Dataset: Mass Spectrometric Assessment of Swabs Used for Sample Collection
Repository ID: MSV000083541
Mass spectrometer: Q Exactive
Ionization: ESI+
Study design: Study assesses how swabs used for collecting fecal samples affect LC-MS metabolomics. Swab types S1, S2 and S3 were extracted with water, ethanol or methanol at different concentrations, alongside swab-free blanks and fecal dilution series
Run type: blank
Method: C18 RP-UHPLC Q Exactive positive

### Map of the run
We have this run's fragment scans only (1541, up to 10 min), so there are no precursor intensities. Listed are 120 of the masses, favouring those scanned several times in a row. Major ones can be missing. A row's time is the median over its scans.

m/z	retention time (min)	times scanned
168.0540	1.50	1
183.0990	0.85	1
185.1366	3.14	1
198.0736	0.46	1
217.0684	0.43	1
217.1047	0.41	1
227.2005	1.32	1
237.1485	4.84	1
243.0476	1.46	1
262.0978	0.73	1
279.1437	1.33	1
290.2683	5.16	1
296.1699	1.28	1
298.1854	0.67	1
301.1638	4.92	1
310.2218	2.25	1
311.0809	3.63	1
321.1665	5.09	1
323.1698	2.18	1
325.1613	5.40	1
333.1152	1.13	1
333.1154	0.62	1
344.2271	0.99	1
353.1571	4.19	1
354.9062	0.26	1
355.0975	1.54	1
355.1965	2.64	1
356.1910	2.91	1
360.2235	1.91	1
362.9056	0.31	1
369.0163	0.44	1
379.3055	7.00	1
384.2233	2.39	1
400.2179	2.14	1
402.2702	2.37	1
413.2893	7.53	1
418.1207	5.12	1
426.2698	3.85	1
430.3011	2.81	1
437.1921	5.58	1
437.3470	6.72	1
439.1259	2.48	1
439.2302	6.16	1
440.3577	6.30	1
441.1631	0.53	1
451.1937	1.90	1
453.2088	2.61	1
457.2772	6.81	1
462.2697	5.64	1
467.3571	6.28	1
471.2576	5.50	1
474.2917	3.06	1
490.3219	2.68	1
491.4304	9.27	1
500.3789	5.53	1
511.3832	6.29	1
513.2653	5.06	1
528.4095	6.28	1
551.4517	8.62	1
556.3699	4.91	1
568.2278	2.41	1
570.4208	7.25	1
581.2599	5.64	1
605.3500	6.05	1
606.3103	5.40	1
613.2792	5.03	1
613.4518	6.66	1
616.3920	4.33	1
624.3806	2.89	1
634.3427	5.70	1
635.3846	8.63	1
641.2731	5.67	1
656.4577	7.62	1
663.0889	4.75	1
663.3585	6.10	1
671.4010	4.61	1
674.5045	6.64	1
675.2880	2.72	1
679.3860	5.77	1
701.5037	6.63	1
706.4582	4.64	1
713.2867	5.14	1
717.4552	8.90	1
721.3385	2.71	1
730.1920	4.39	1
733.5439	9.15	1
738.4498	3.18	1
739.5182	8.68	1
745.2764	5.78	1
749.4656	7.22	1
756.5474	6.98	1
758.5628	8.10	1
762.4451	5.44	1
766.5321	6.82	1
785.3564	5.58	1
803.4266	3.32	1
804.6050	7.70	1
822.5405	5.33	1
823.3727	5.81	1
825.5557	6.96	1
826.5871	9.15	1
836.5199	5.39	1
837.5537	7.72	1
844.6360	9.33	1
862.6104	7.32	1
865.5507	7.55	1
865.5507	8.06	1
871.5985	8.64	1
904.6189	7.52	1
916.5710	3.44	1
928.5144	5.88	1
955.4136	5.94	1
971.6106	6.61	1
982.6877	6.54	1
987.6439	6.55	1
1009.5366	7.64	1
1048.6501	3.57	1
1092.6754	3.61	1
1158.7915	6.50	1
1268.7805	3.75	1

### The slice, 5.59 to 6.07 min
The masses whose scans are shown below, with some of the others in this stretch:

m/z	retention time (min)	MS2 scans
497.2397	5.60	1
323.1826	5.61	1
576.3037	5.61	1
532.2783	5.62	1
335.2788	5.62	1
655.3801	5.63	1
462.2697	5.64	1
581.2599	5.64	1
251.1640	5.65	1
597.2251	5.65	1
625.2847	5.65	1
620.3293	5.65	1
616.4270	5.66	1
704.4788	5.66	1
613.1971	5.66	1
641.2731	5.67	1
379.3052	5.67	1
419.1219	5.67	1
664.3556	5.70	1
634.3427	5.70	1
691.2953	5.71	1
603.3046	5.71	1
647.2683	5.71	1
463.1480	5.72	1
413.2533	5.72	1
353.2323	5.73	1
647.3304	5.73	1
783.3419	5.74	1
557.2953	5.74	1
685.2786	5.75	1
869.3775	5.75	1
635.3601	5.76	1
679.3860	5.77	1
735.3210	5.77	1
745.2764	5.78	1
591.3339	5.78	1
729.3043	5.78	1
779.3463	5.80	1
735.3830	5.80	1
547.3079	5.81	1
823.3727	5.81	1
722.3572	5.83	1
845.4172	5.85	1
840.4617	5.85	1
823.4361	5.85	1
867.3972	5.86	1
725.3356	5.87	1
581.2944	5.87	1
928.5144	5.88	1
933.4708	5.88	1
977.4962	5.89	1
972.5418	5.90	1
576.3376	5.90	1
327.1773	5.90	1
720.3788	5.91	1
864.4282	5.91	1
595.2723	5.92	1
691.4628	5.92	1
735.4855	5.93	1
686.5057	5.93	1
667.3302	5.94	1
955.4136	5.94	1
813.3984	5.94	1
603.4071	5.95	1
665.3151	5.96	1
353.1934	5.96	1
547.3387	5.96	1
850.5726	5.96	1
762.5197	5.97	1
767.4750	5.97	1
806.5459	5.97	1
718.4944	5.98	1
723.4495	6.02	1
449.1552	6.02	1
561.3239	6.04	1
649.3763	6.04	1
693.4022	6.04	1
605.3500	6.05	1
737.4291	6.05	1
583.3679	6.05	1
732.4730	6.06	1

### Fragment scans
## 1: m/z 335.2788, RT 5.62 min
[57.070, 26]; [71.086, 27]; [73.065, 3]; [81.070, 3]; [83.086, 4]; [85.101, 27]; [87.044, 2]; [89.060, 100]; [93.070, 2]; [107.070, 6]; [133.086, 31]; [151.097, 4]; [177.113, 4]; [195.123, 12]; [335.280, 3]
Tentatively 2-[2-[2-(2-decoxyethoxy)ethoxy]ethoxy]ethanol, CCCCCCCCCCOCCOCCOCCOCCO or a related isomer (C18H38O5, [M+H]+). Estimated probability 0.70. Class: Organooxygen compounds.
Peak assignments:
335.280 = C18H39O5+ precursor
195.123 = C8H19O5+ (loss of C10H20)
107.070 = C4H11O3+
85.101 = C6H13+
71.086 = C5H11+
57.070 = C4H9+

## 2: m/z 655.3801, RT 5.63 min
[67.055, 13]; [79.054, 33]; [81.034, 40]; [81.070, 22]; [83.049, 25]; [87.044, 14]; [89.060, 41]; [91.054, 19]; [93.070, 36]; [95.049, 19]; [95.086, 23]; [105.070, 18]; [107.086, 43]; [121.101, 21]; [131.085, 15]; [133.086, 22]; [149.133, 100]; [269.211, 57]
Low-mass fragments fit 149.133 C11H17+, 121.101 C9H13+, 107.086 C8H11+, 105.070 C8H9+, 95.086 C7H11+, 95.049 C6H7O+, 93.070 C7H9+, 91.054 C7H7+, 89.060 C4H9O2+, 87.044 C4H7O2+, 83.049 C5H7O+, 81.070 C6H9+, 81.034 C5H5O+, 79.054 C6H7+, 67.055 C5H7+.

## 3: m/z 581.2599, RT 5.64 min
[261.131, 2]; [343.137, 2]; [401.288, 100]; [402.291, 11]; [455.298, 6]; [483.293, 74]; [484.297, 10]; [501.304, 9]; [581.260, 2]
Best ion formula, uncertain: C24H46NaO12S+. Estimated probability 0.74.
Peak assignments:
581.260 = C24H46NaO12S+ precursor
501.304 = C24H46NaO9+ (loss of SO3)
483.293 = C24H44NaO8+ (loss of H2O4S)
455.298 = C23H44NaO7+ (loss of CH2O5S)
401.288 = C20H42NaO6+ (loss of C4H4O6S)

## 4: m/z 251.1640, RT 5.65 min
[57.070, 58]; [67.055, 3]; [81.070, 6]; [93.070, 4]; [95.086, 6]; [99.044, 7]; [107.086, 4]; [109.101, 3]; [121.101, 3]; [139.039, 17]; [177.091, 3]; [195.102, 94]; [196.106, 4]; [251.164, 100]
Tentatively 3,5-Di-Tert-Butyl-4-Hydroxybenzoic Acid, CC(C)(C)c1cc(C(=O)O)cc(C(C)(C)C)c1O (C15H22O3, [M+H]+). Estimated probability 0.70. Class: Benzene and substituted derivatives.
Structure candidates for C15H22O3 [M+H]+, most likely first:
3,5-Di-Tert-Butyl-4-Hydroxybenzoic Acid, CC(C)(C)c1cc(C(=O)O)cc(C(C)(C)C)c1O, p=70%
none of these, p=30%
Peak assignments:
251.164 = C15H23O3+ precursor
195.102 = C11H15O3+ (loss of C4H8)
139.039 = C7H7O3+ (loss of C8H16)
99.044 = C5H7O2+ (loss of C10H16O)
95.086 = C7H11+ (loss of C8H12O3)
93.070 = C7H9+ (loss of C8H14O3)
81.070 = C6H9+ (loss of C9H14O3)
57.070 = C4H9+ (loss of C11H14O3)

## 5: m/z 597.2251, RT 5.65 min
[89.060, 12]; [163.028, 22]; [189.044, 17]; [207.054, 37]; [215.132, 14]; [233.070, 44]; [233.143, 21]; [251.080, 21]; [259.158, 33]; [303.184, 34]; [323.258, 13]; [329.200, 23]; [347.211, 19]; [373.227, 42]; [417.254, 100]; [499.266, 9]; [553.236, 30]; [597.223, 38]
Mass differences fit CO2 to 553.236. Low-mass fragments fit 89.060 C4H9O2+.

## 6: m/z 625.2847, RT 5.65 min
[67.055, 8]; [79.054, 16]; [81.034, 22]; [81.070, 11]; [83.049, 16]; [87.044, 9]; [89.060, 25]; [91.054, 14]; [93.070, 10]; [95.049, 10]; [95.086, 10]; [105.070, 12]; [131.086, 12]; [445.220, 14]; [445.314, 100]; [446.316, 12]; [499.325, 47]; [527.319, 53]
Low-mass fragments fit 105.070 C8H9+, 95.086 C7H11+, 95.049 C6H7O+, 93.070 C7H9+, 91.054 C7H7+, 89.060 C4H9O2+, 87.044 C4H7O2+, 83.049 C5H7O+, 81.070 C6H9+, 81.034 C5H5O+, 79.054 C6H7+, 67.055 C5H7+.

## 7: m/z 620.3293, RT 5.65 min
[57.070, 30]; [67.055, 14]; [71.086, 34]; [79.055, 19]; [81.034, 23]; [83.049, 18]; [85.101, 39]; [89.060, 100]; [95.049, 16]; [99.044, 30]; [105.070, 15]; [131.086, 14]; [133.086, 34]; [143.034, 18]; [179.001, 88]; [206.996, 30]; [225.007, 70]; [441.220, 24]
Likely formula C26H50O13S ([M+NH4]+, ion C26H54NO13S+). A better scan would help confirm this. Estimated probability 0.83.
Peak assignments:
225.007 = C6H9O7S+
206.996 = C6H7O6S+
179.001 = C5H7O5S+
143.034 = C6H7O4+
105.070 = C8H9+
99.044 = C5H7O2+
95.049 = C6H7O+
89.060 = C4H9O2+
85.101 = C6H13+
83.049 = C5H7O+
81.034 = C5H5O+
79.055 = C6H7+
71.086 = C5H11+
67.055 = C5H7+
57.070 = C4H9+

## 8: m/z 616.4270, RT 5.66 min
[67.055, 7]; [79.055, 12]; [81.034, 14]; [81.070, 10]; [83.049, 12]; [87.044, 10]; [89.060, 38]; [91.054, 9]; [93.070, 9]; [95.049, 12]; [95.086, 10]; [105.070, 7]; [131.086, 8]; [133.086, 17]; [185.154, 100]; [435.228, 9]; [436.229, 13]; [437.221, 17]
Low-mass fragments fit 105.070 C8H9+, 95.086 C7H11+, 95.049 C6H7O+, 93.070 C7H9+, 91.054 C7H7+, 89.060 C4H9O2+, 87.044 C4H7O2+, 83.049 C5H7O+, 81.070 C6H9+, 81.034 C5H5O+, 79.055 C6H7+, 67.055 C5H7+. Ranked ion formulas (unconfirmed): C29H62NO12+, score 0.22.

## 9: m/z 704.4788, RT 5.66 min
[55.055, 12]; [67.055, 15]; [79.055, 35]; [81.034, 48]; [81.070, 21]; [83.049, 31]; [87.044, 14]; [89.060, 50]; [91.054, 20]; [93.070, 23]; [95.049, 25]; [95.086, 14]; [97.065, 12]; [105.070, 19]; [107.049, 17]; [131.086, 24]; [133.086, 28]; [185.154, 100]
Likely formula C33H66O14 ([M+NH4]+, ion C33H70NO14+). Estimated probability 0.93. Class: Fatty Acyls.
Structure candidates for C33H66O14 [M+NH4]+, most likely first:
CCCCCCCCC(=O)OCCOCCOCCOCCOCCOCCOCCOCCOCCOCCOCCOCCO, p=43%
none of these, p=57%
Peak assignments:
185.154 = C11H21O2+
107.049 = C7H7O+
105.070 = C8H9+
97.065 = C6H9O+
95.086 = C7H11+
95.049 = C6H7O+
93.070 = C7H9+
91.054 = C7H7+
89.060 = C4H9O2+
87.044 = C4H7O2+
83.049 = C5H7O+
81.070 = C6H9+
81.034 = C5H5O+
79.055 = C6H7+
67.055 = C5H7+
55.055 = C4H7+

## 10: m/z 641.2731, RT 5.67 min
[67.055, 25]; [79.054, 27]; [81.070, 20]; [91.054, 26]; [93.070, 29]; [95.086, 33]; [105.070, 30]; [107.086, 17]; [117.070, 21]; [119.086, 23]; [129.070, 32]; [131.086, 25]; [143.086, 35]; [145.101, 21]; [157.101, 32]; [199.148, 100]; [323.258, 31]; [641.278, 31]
Low-mass fragments fit 157.101 C12H13+, 145.101 C11H13+, 143.086 C11H11+, 129.070 C10H9+, 119.086 C9H11+, 117.070 C9H9+, 107.086 C8H11+, 105.070 C8H9+, 95.086 C7H11+, 93.070 C7H9+, 91.054 C7H7+, 81.070 C6H9+, 79.054 C6H7+, 67.055 C5H7+. Ranked ion formulas (unconfirmed): C38H41O9+, score 0.13.

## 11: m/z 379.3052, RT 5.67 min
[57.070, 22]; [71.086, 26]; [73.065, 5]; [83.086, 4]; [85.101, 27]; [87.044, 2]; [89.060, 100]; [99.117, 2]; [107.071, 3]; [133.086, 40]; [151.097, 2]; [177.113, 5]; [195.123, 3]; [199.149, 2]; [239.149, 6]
Tentatively 2-[2-[2-[2-(2-decoxyethoxy)ethoxy]ethoxy]ethoxy]ethanol, CCCCCCCCCCOCCOCCOCCOCCOCCO or a related isomer (C20H42O6, [M+H]+). Estimated probability 0.53. Class: Organooxygen compounds.
Peak assignments:
239.149 = C10H23O6+ (loss of C10H20)
89.060 = C4H9O2+
85.101 = C6H13+
73.065 = C4H9O+
71.086 = C5H11+
57.070 = C4H9+

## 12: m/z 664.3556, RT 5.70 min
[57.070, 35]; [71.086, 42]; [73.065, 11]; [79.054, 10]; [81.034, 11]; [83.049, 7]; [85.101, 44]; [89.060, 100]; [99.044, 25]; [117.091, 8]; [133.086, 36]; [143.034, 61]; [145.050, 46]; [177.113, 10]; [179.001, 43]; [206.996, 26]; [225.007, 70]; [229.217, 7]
Likely formula C28H54O14S ([M+NH4]+, ion C28H58NO14S+). Estimated probability 0.92. Class: Fatty Acyls.
Structure candidates for C28H54O14S [M+NH4]+, most likely first:
CCCCCCCCCCOCCOCCOCCOCCOCCOCCOCCOC(=O)CC(C(=O)O)S(=O)(=O)O (in silico), p=5%
CCCCCCCCCCOCCOCCOCCOCCOCCOCCOCCOC(=O)C(CC(=O)O)S(=O)(=O)O (in silico), p=5%
none of these, p=90%
Peak assignments:
229.217 = C14H29O2+
225.007 = C6H9O7S+
206.996 = C6H7O6S+
179.001 = C5H7O5S+
145.050 = C6H9O4+
143.034 = C6H7O4+
117.091 = C6H13O2+
99.044 = C5H7O2+
89.060 = C4H9O2+
85.101 = C6H13+
83.049 = C5H7O+
81.034 = C5H5O+
79.054 = C6H7+
73.065 = C4H9O+
71.086 = C5H11+
57.070 = C4H9+

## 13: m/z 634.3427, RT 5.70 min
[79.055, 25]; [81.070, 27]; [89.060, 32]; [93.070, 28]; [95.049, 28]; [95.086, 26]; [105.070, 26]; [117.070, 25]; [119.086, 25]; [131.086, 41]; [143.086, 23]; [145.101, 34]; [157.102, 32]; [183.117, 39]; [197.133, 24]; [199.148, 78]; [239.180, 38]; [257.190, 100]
Likely formula C30H48O13 ([M+NH4]+, ion C30H52NO13+). Estimated probability 0.97.
Peak assignments:
257.190 = C18H25O+
239.180 = C18H23+
199.148 = C15H19+
197.133 = C15H17+
183.117 = C14H15+
157.102 = C12H13+
145.101 = C11H13+
143.086 = C11H11+
119.086 = C9H11+
117.070 = C9H9+
105.070 = C8H9+
95.086 = C7H11+
95.049 = C6H7O+
93.070 = C7H9+
89.060 = C4H9O2+
81.070 = C6H9+
79.055 = C6H7+

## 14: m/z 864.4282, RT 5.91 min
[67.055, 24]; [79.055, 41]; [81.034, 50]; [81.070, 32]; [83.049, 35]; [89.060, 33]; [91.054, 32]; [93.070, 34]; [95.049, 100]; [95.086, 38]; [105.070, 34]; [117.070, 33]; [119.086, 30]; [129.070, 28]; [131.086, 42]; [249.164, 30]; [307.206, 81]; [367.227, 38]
Low-mass fragments fit 129.070 C10H9+, 119.086 C9H11+, 117.070 C9H9+, 105.070 C8H9+, 95.086 C7H11+, 95.049 C6H7O+, 93.070 C7H9+, 91.054 C7H7+, 89.060 C4H9O2+, 83.049 C5H7O+, 81.070 C6H9+, 81.034 C5H5O+, 79.055 C6H7+, 67.055 C5H7+.

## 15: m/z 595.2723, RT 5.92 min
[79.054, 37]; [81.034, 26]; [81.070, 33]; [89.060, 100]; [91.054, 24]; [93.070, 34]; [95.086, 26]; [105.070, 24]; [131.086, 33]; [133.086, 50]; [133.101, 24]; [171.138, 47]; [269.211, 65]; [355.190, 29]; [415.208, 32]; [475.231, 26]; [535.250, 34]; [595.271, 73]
Mass differences fit C6H12O6 to 415.208. Low-mass fragments fit 171.138 C10H19O2+, 105.070 C8H9+, 95.086 C7H11+, 93.070 C7H9+, 91.054 C7H7+, 89.060 C4H9O2+, 81.070 C6H9+, 81.034 C5H5O+, 79.054 C6H7+.

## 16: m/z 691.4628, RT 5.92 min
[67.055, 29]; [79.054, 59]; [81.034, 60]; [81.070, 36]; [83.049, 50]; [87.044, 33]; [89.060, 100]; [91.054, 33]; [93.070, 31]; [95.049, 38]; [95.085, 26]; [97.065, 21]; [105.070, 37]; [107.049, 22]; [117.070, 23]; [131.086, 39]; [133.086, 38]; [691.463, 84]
Best ion formula, uncertain: C34H68NaO12+. This ion alone may not settle the call. Estimated probability 0.63.
Peak assignments:
691.463 = C34H68NaO12+ precursor
117.070 = C9H9+
107.049 = C7H7O+
105.070 = C8H9+
97.065 = C6H9O+
95.085 = C7H11+
95.049 = C6H7O+
93.070 = C7H9+
91.054 = C7H7+
89.060 = C4H9O2+
87.044 = C4H7O2+
83.049 = C5H7O+
81.070 = C6H9+
81.034 = C5H5O+
79.054 = C6H7+
67.055 = C5H7+

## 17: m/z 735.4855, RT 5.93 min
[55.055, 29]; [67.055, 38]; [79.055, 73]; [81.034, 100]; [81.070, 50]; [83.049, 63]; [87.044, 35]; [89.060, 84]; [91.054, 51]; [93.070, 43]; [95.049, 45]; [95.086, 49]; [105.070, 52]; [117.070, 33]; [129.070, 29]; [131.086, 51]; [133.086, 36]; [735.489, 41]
Best ion formula, uncertain: C33H71N2O15+. This ion alone may not settle the call. Estimated probability 0.69.
Peak assignments:
735.489 = C33H71N2O15+ precursor
129.070 = C10H9+
117.070 = C9H9+
105.070 = C8H9+
95.086 = C7H11+
95.049 = C6H7O+
93.070 = C7H9+
91.054 = C7H7+
89.060 = C4H9O2+
87.044 = C4H7O2+
83.049 = C5H7O+
81.070 = C6H9+
81.034 = C5H5O+
79.055 = C6H7+
67.055 = C5H7+
55.055 = C4H7+

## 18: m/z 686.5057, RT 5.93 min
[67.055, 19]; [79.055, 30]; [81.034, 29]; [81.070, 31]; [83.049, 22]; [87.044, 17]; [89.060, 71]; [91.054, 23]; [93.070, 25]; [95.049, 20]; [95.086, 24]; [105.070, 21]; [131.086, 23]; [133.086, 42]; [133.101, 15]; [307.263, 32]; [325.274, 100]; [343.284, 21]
Likely formula C34H68O12 ([M+NH4]+, ion C34H72NO12+). A better scan would help confirm this. Estimated probability 0.73.
Structure candidates for C34H68O12 [M+NH4]+, most likely first:
CCCCCCCCCC(=O)OCCOCCOCCOCCOCCOCCOCCOCCOCCOCCOCCCC, p=19%
CCCCCCCCCCCCCC(=O)OCCOCCOCCOCCOCCOCCOCCOCCOCCOCCO, p=3%
none of these, p=78%
Peak assignments:
343.284 = C20H39O4+
325.274 = C20H37O3+
307.263 = C20H35O2+
105.070 = C8H9+
95.086 = C7H11+
95.049 = C6H7O+
93.070 = C7H9+
91.054 = C7H7+
89.060 = C4H9O2+
87.044 = C4H7O2+
83.049 = C5H7O+
81.070 = C6H9+
81.034 = C5H5O+
79.055 = C6H7+
67.055 = C5H7+

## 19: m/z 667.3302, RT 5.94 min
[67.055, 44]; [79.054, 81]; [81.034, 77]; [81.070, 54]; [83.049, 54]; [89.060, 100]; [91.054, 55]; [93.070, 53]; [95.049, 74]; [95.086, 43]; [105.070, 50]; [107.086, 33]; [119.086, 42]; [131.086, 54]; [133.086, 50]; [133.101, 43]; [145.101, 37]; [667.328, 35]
Best ion formula, uncertain: C32H52NaO13+. This ion alone may not settle the call. Estimated probability 0.55.
Peak assignments:
667.328 = C32H52NaO13+ precursor
145.101 = C11H13+
119.086 = C9H11+
107.086 = C8H11+
105.070 = C8H9+
95.086 = C7H11+
95.049 = C6H7O+
93.070 = C7H9+
91.054 = C7H7+
89.060 = C4H9O2+
83.049 = C5H7O+
81.070 = C6H9+
81.034 = C5H5O+
79.054 = C6H7+
67.055 = C5H7+

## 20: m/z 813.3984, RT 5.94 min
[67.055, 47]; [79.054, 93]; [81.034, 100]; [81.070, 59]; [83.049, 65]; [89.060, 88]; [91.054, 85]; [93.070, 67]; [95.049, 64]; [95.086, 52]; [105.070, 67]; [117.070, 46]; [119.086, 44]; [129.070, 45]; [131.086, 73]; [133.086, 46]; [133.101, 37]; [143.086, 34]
Low-mass fragments fit 143.086 C11H11+, 129.070 C10H9+, 119.086 C9H11+, 117.070 C9H9+, 105.070 C8H9+, 95.086 C7H11+, 95.049 C6H7O+, 93.070 C7H9+, 91.054 C7H7+, 89.060 C4H9O2+, 83.049 C5H7O+, 81.070 C6H9+, 81.034 C5H5O+, 79.054 C6H7+, 67.055 C5H7+.

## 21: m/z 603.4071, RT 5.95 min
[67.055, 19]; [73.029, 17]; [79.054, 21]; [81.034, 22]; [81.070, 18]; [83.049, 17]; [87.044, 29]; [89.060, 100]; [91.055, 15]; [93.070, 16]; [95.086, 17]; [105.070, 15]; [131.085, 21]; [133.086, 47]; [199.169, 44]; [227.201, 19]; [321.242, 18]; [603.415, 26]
Best ion formula, uncertain: C27H59N2O12+. This ion alone may not settle the call. Estimated probability 0.71.
Peak assignments:
321.242 = C20H33O3+
227.201 = C14H27O2+
199.169 = C12H23O2+
105.070 = C8H9+
95.086 = C7H11+
93.070 = C7H9+
91.055 = C7H7+
89.060 = C4H9O2+
87.044 = C4H7O2+
83.049 = C5H7O+
81.070 = C6H9+
81.034 = C5H5O+
79.054 = C6H7+
73.029 = C3H5O2+
67.055 = C5H7+

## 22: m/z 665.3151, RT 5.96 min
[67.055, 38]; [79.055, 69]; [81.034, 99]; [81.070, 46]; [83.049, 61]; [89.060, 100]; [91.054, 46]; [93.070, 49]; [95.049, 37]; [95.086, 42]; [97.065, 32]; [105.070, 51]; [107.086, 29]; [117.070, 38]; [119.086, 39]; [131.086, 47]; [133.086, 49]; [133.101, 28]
Likely formula C32H50O13 ([M+Na]+, ion C32H50NaO13+). This ion alone may not settle the call. Estimated probability 0.85.
Peak assignments:
119.086 = C9H11+
117.070 = C9H9+
107.086 = C8H11+
105.070 = C8H9+
97.065 = C6H9O+
95.086 = C7H11+
95.049 = C6H7O+
93.070 = C7H9+
91.054 = C7H7+
89.060 = C4H9O2+
83.049 = C5H7O+
81.070 = C6H9+
81.034 = C5H5O+
79.055 = C6H7+
67.055 = C5H7+

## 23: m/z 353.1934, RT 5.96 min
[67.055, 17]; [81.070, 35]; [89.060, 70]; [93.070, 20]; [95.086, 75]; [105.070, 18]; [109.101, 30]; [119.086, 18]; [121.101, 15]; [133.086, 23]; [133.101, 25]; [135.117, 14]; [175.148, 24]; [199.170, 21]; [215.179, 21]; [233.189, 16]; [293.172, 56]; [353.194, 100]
Likely formula C17H30O6 ([M+Na]+, ion C17H30NaO6+). A better scan would help confirm this. Estimated probability 0.92.
Peak assignments:
353.194 = C17H30NaO6+ precursor
293.172 = C15H26NaO4+ (loss of C2H4O2)
215.179 = C16H23+
199.170 = C12H23O2+ (loss of C5H7NaO4)
175.148 = C13H19+
135.117 = C10H15+
121.101 = C9H13+
119.086 = C9H11+
109.101 = C8H13+
105.070 = C8H9+
95.086 = C7H11+
93.070 = C7H9+
89.060 = C4H9O2+
81.070 = C6H9+
67.055 = C5H7+

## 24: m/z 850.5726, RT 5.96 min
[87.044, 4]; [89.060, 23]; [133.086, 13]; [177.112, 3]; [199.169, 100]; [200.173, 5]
Tentatively CCCCCCCCCC(=O)OCCOCCOCCOCCOCCOCCOCCOCCOCCOCCOCCOCCOCCOCCOCCO (C40H80O17, [M+NH4]+). Estimated probability 0.68. Class: Fatty Acyls.
Structure candidates for C40H80O17 [M+NH4]+, most likely first:
CCCCCCCCCC(=O)OCCOCCOCCOCCOCCOCCOCCOCCOCCOCCOCCOCCOCCOCCOCCO, p=68%
none of these, p=32%
Peak assignments:
199.169 = C12H23O2+
89.060 = C4H9O2+

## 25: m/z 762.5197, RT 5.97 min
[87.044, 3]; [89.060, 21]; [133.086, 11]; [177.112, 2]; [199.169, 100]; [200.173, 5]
Likely CCCCCCCCCC(=O)OCCOCCOCCOCCOCCOCCOCCOCCOCCOCCOCCOCCOCCO (C36H72O15, [M+NH4]+). Estimated probability 0.72. Class: Fatty Acyls.
Structure candidates for C36H72O15 [M+NH4]+, most likely first:
CCCCCCCCCC(=O)OCCOCCOCCOCCOCCOCCOCCOCCOCCOCCOCCOCCOCCO, p=72%
none of these, p=28%
Peak assignments:
199.169 = C12H23O2+ from *CCOC(=O)CCCCCCCCC
89.060 = C4H9O2+ from *CCOCCO

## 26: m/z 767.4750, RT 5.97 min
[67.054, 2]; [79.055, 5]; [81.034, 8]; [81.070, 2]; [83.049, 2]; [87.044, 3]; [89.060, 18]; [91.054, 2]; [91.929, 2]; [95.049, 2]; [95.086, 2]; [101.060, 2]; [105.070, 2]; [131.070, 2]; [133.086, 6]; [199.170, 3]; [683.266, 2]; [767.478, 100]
Comes out with scan 25, and together they fit one molecule, C36H72O15, as [M+NH4]+ there and [M+Na]+ here. That would make the ion C36H72NaO15+.
Peak assignments:
767.478 = C36H72NaO15+ precursor
199.170 = C12H23O2+
131.070 = C6H11O3+
105.070 = C8H9+
101.060 = C5H9O2+
95.086 = C7H11+
95.049 = C6H7O+
91.054 = C7H7+
89.060 = C4H9O2+
87.044 = C4H7O2+
83.049 = C5H7O+
81.070 = C6H9+
81.034 = C5H5O+
79.055 = C6H7+
67.054 = C5H7+

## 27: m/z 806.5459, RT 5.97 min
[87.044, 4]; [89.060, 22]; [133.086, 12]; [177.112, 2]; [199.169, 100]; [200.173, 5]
Likely CCCCCCCCCC(=O)OCCOCCOCCOCCOCCOCCOCCOCCOCCOCCOCCOCCOCCOCCO (C38H76O16, [M+NH4]+). Estimated probability 0.73. Class: Fatty Acyls.
Structure candidates for C38H76O16 [M+NH4]+, most likely first:
CCCCCCCCCC(=O)OCCOCCOCCOCCOCCOCCOCCOCCOCCOCCOCCOCCOCCOCCO, p=73%
none of these, p=27%
Peak assignments:
199.169 = C12H23O2+ from *CCOC(=O)CCCCCCCCC
89.060 = C4H9O2+ from *CCOCCO

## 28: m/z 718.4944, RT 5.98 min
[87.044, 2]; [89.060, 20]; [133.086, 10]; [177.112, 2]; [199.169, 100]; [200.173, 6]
Tentatively CCCCCCCCCC(=O)OCCOCCOCCOCCOCCOCCOCCOCCOCCOCCOCCOCCO (C34H68O14, [M+NH4]+). Estimated probability 0.62. Class: Fatty Acyls.
Structure candidates for C34H68O14 [M+NH4]+, most likely first:
CCCCCCCCCC(=O)OCCOCCOCCOCCOCCOCCOCCOCCOCCOCCOCCOCCO, p=62%
none of these, p=38%
Peak assignments:
199.169 = C12H23O2+
89.060 = C4H9O2+

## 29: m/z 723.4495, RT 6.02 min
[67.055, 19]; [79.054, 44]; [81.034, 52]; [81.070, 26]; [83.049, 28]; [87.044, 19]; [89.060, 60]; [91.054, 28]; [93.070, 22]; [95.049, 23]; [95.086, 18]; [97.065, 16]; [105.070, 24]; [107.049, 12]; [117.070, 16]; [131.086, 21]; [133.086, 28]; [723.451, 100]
Elutes with scan 28, and together they fit one molecule, C34H68O14, as [M+NH4]+ there and [M+Na]+ here. Tentatively CCCCCCCCCC(=O)OCCOCCOCCOCCOCCOCCOCCOCCOCCOCCOCCOCCO (C34H68O14, [M+Na]+). Estimated probability 0.70. Class: Fatty Acyls. This ion alone may not settle the call.
Peak assignments:
723.451 = C34H68NaO14+ precursor
117.070 = C9H9+
107.049 = C7H7O+
105.070 = C8H9+
97.065 = C6H9O+
95.086 = C7H11+
95.049 = C6H7O+
93.070 = C7H9+
91.054 = C7H7+
89.060 = C4H9O2+
87.044 = C4H7O2+
83.049 = C5H7O+
81.070 = C6H9+
81.034 = C5H5O+
79.054 = C6H7+
67.055 = C5H7+

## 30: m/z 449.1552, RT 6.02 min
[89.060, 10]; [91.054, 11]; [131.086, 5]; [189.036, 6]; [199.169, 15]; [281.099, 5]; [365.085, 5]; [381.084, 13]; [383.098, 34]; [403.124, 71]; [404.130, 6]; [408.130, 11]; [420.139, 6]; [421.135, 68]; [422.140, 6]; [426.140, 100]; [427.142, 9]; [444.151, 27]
Low-mass fragments fit 91.054 C7H7+, 89.060 C4H9O2+.

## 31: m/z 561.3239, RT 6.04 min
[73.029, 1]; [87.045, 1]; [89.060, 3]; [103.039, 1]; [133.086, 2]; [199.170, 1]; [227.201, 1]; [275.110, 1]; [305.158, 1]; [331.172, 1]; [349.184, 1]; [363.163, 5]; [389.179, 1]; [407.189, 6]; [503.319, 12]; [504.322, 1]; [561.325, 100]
Likely CCCCCCCCCC(=O)OCCOCCOCCOCCOCCOCCOCCOCC(=O)O (C26H50O11, [M+Na]+). Estimated probability 0.74.
Structure candidates for C26H50O11 [M+Na]+, most likely first:
CCCCCCCCCC(=O)OCCOCCOCCOCCOCCOCCOCCOCC(=O)O, p=74%
none of these, p=26%
Peak assignments:
561.325 = C26H50NaO11+ precursor
503.319 = C24H48NaO9+ (loss of C2H2O2)
407.189 = C16H32NaO10+ (loss of C10H18O)
389.179 = C16H30NaO9+ (loss of C10H20O2)
363.163 = C14H28NaO9+ (loss of C12H22O2)
349.184 = C14H30NaO8+
305.158 = C12H26NaO7+
275.110 = C10H20NaO7+
227.201 = C14H27O2+
199.170 = C12H23O2+ from *CCOC(=O)CCCCCCCCC
103.039 = C4H7O3+ from *CCOCC(=O)O
89.060 = C4H9O2+
87.045 = C4H7O2+
73.029 = C3H5O2+

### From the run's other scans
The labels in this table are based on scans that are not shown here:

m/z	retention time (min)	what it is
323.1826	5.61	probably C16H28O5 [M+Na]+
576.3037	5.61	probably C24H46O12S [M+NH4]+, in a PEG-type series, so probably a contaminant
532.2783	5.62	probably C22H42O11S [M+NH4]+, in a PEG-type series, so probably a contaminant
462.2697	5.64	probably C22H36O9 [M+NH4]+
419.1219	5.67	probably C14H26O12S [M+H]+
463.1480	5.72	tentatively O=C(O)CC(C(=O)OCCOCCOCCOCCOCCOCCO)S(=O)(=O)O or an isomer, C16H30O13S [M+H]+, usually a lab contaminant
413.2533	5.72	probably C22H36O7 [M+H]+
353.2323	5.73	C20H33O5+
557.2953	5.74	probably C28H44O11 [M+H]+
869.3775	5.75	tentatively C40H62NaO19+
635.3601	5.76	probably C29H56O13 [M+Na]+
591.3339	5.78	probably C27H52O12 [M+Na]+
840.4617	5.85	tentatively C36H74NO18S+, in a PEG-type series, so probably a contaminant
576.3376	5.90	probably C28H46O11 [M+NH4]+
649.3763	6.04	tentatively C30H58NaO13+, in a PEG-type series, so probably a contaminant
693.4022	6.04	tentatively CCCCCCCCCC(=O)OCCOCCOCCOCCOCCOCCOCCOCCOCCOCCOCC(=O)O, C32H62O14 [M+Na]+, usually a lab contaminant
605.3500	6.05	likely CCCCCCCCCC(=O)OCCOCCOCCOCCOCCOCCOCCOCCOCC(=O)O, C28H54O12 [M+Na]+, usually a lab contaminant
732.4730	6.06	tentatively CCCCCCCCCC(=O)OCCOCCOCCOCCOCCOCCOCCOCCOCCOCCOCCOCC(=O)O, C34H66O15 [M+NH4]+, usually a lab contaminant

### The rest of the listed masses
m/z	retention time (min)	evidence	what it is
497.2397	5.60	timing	probably [M+H-H2O]+ of the molecule that gives 532.2783 (C22H42O11S), in a PEG-type series, so probably a contaminant
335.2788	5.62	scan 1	tentatively 2-[2-[2-(2-decoxyethoxy)ethoxy]ethoxy]ethanol or an isomer, C18H38O5 [M+H]+, usually a lab contaminant
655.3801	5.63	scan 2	no label
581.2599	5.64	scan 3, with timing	probably [M+Na]+ of the molecule that gives 576.3037 (C24H46O12S), in a PEG-type series, so probably a contaminant
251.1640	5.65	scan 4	tentatively 3,5-Di-Tert-Butyl-4-Hydroxybenzoic Acid, C15H22O3 [M+H]+, usually a lab contaminant
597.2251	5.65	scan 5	no label
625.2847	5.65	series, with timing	probably [M+Na]+ of the molecule that gives 620.3293 (C26H50O13S), in a PEG-type series, so probably a contaminant
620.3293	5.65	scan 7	probably C26H50O13S [M+NH4]+, in a PEG-type series, so probably a contaminant
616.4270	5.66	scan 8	no label
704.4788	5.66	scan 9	probably C33H66O14 [M+NH4]+
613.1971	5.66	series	probably an ethoxylated polymer, one of a series with steps of C2H4O
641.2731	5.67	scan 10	no label
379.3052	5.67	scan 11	tentatively 2-[2-[2-[2-(2-decoxyethoxy)ethoxy]ethoxy]ethoxy]ethanol or an isomer, C20H42O6 [M+H]+, usually a lab contaminant
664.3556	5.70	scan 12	probably C28H54O14S [M+NH4]+, in a PEG-type series, so probably a contaminant
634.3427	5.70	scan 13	probably C30H48O13 [M+NH4]+
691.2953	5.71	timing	probably [M+2Na-H]+ of the molecule that gives 664.3556 (C28H54O14S), in a PEG-type series, so probably a contaminant
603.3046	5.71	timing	probably [M+H]+ of the molecule that gives 620.3293 (C26H50O13S), in a PEG-type series, so probably a contaminant
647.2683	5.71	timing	probably [M+2Na-H]+ of the molecule that gives 620.3293 (C26H50O13S), in a PEG-type series, so probably a contaminant
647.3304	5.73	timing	probably [M+H]+ of the molecule that gives 664.3556 (C28H54O14S), in a PEG-type series, so probably a contaminant
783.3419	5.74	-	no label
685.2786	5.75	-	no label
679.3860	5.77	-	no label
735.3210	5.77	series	probably an ethoxylated polymer, one of a series with steps of C2H4O
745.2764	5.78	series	probably an ethoxylated polymer, one of a series with steps of C2H4O
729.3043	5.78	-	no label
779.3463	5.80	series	probably an ethoxylated polymer, one of a series with steps of C2H4O
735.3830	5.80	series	probably an ethoxylated polymer, one of a series with steps of C2H4O
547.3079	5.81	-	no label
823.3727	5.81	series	probably an ethoxylated polymer, one of a series with steps of C2H4O
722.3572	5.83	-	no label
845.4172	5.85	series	probably an ethoxylated polymer, one of a series with steps of C2H4O
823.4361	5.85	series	probably an ethoxylated polymer, one of a series with steps of C2H4O
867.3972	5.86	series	probably an ethoxylated polymer, one of a series with steps of C2H4O
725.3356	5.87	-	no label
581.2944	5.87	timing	probably [M+Na]+ of the molecule that gives 576.3376 (C28H46O11)
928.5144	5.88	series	probably an ethoxylated polymer, one of a series with steps of C2H4O
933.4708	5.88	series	probably an ethoxylated polymer, one of a series with steps of C2H4O
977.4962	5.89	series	probably an ethoxylated polymer, one of a series with steps of C2H4O
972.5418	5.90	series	probably an ethoxylated polymer, one of a series with steps of C2H4O
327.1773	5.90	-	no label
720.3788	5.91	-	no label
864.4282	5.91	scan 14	no label
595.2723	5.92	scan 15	no label
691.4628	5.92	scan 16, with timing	probably [M+Na]+ of the molecule that gives 686.5057 (C34H68O12)
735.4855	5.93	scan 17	tentatively C33H71N2O15+
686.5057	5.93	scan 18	probably C34H68O12 [M+NH4]+
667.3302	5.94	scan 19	tentatively C32H52NaO13+
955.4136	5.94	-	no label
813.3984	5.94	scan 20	no label
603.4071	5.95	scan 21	tentatively C27H59N2O12+
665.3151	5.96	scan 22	probably C32H50O13 [M+Na]+
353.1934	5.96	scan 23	probably C17H30O6 [M+Na]+
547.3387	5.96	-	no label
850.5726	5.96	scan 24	tentatively CCCCCCCCCC(=O)OCCOCCOCCOCCOCCOCCOCCOCCOCCOCCOCCOCCOCCOCCOCCO, C40H80O17 [M+NH4]+, usually a lab contaminant
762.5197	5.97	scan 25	likely CCCCCCCCCC(=O)OCCOCCOCCOCCOCCOCCOCCOCCOCCOCCOCCOCCOCCO, C36H72O15 [M+NH4]+, usually a lab contaminant
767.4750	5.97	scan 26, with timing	probably [M+Na]+ of the molecule that gives 762.5197 (C36H72O15), usually a lab contaminant
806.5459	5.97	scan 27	likely CCCCCCCCCC(=O)OCCOCCOCCOCCOCCOCCOCCOCCOCCOCCOCCOCCOCCOCCO, C38H76O16 [M+NH4]+, usually a lab contaminant
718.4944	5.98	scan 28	tentatively CCCCCCCCCC(=O)OCCOCCOCCOCCOCCOCCOCCOCCOCCOCCOCCOCCO, C34H68O14 [M+NH4]+, usually a lab contaminant
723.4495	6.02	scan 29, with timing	probably [M+Na]+ of the molecule that gives 718.4944 (C34H68O14), usually a lab contaminant
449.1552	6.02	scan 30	no label
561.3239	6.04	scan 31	likely CCCCCCCCCC(=O)OCCOCCOCCOCCOCCOCCOCCOCC(=O)O, C26H50O11 [M+Na]+, usually a lab contaminant
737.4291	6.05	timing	probably [M+Na]+ of the molecule that gives 732.4730 (C34H66O15), usually a lab contaminant
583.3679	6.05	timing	probably [M+H]+ of the molecule that gives 605.3500 (C28H54O12), usually a lab contaminant

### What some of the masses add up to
- At 5.61 min, 2 masses probably come from one molecule, C24H46O12S, in a PEG-type series, so probably a contaminant: 576.3037 [M+NH4]+ and 581.2599 [M+Na]+.
- At 5.62 min, 2 masses probably come from one molecule, C22H42O11S, in a PEG-type series, so probably a contaminant: 532.2783 [M+NH4]+ and 497.2397 [M+H-H2O]+.
- At 5.65 min, 4 masses probably come from one molecule, C26H50O13S, in a PEG-type series, so probably a contaminant: 620.3293 [M+NH4]+, 603.3046 [M+H]+, 625.2847 [M+Na]+ and 647.2683 [M+2Na-H]+.
- At 5.70 min, 3 masses probably come from one molecule, C28H54O14S, in a PEG-type series, so probably a contaminant: 664.3556 [M+NH4]+, 647.3304 [M+H]+ and 691.2953 [M+2Na-H]+.
- At 5.90 min, 2 masses probably come from one molecule, C28H46O11: 576.3376 [M+NH4]+ and 581.2944 [M+Na]+.
- At 5.93 min, 2 masses probably come from one molecule, C34H68O12: 686.5057 [M+NH4]+ and 691.4628 [M+Na]+.
- At 5.97 min, 2 masses probably come from one molecule, likely CCCCCCCCCC(=O)OCCOCCOCCOCCOCCOCCOCCOCCOCCOCCOCCOCCOCCO (C36H72O15), usually a lab contaminant: 762.5197 [M+NH4]+ and 767.4750 [M+Na]+.
- At 5.98 min, 2 masses probably come from one molecule, tentatively CCCCCCCCCC(=O)OCCOCCOCCOCCOCCOCCOCCOCCOCCOCCOCCOCCO (C34H68O14), usually a lab contaminant: 718.4944 [M+NH4]+ and 723.4495 [M+Na]+.
- At 6.05 min, 2 masses probably come from one molecule, likely CCCCCCCCCC(=O)OCCOCCOCCOCCOCCOCCOCCOCCOCC(=O)O (C28H54O12), usually a lab contaminant: 605.3500 [M+Na]+ and 583.3679 [M+H]+.
- At 6.06 min, 2 masses probably come from one molecule, tentatively CCCCCCCCCC(=O)OCCOCCOCCOCCOCCOCCOCCOCCOCCOCCOCCOCC(=O)O (C34H66O15), usually a lab contaminant: 732.4730 [M+NH4]+ and 737.4291 [M+Na]+.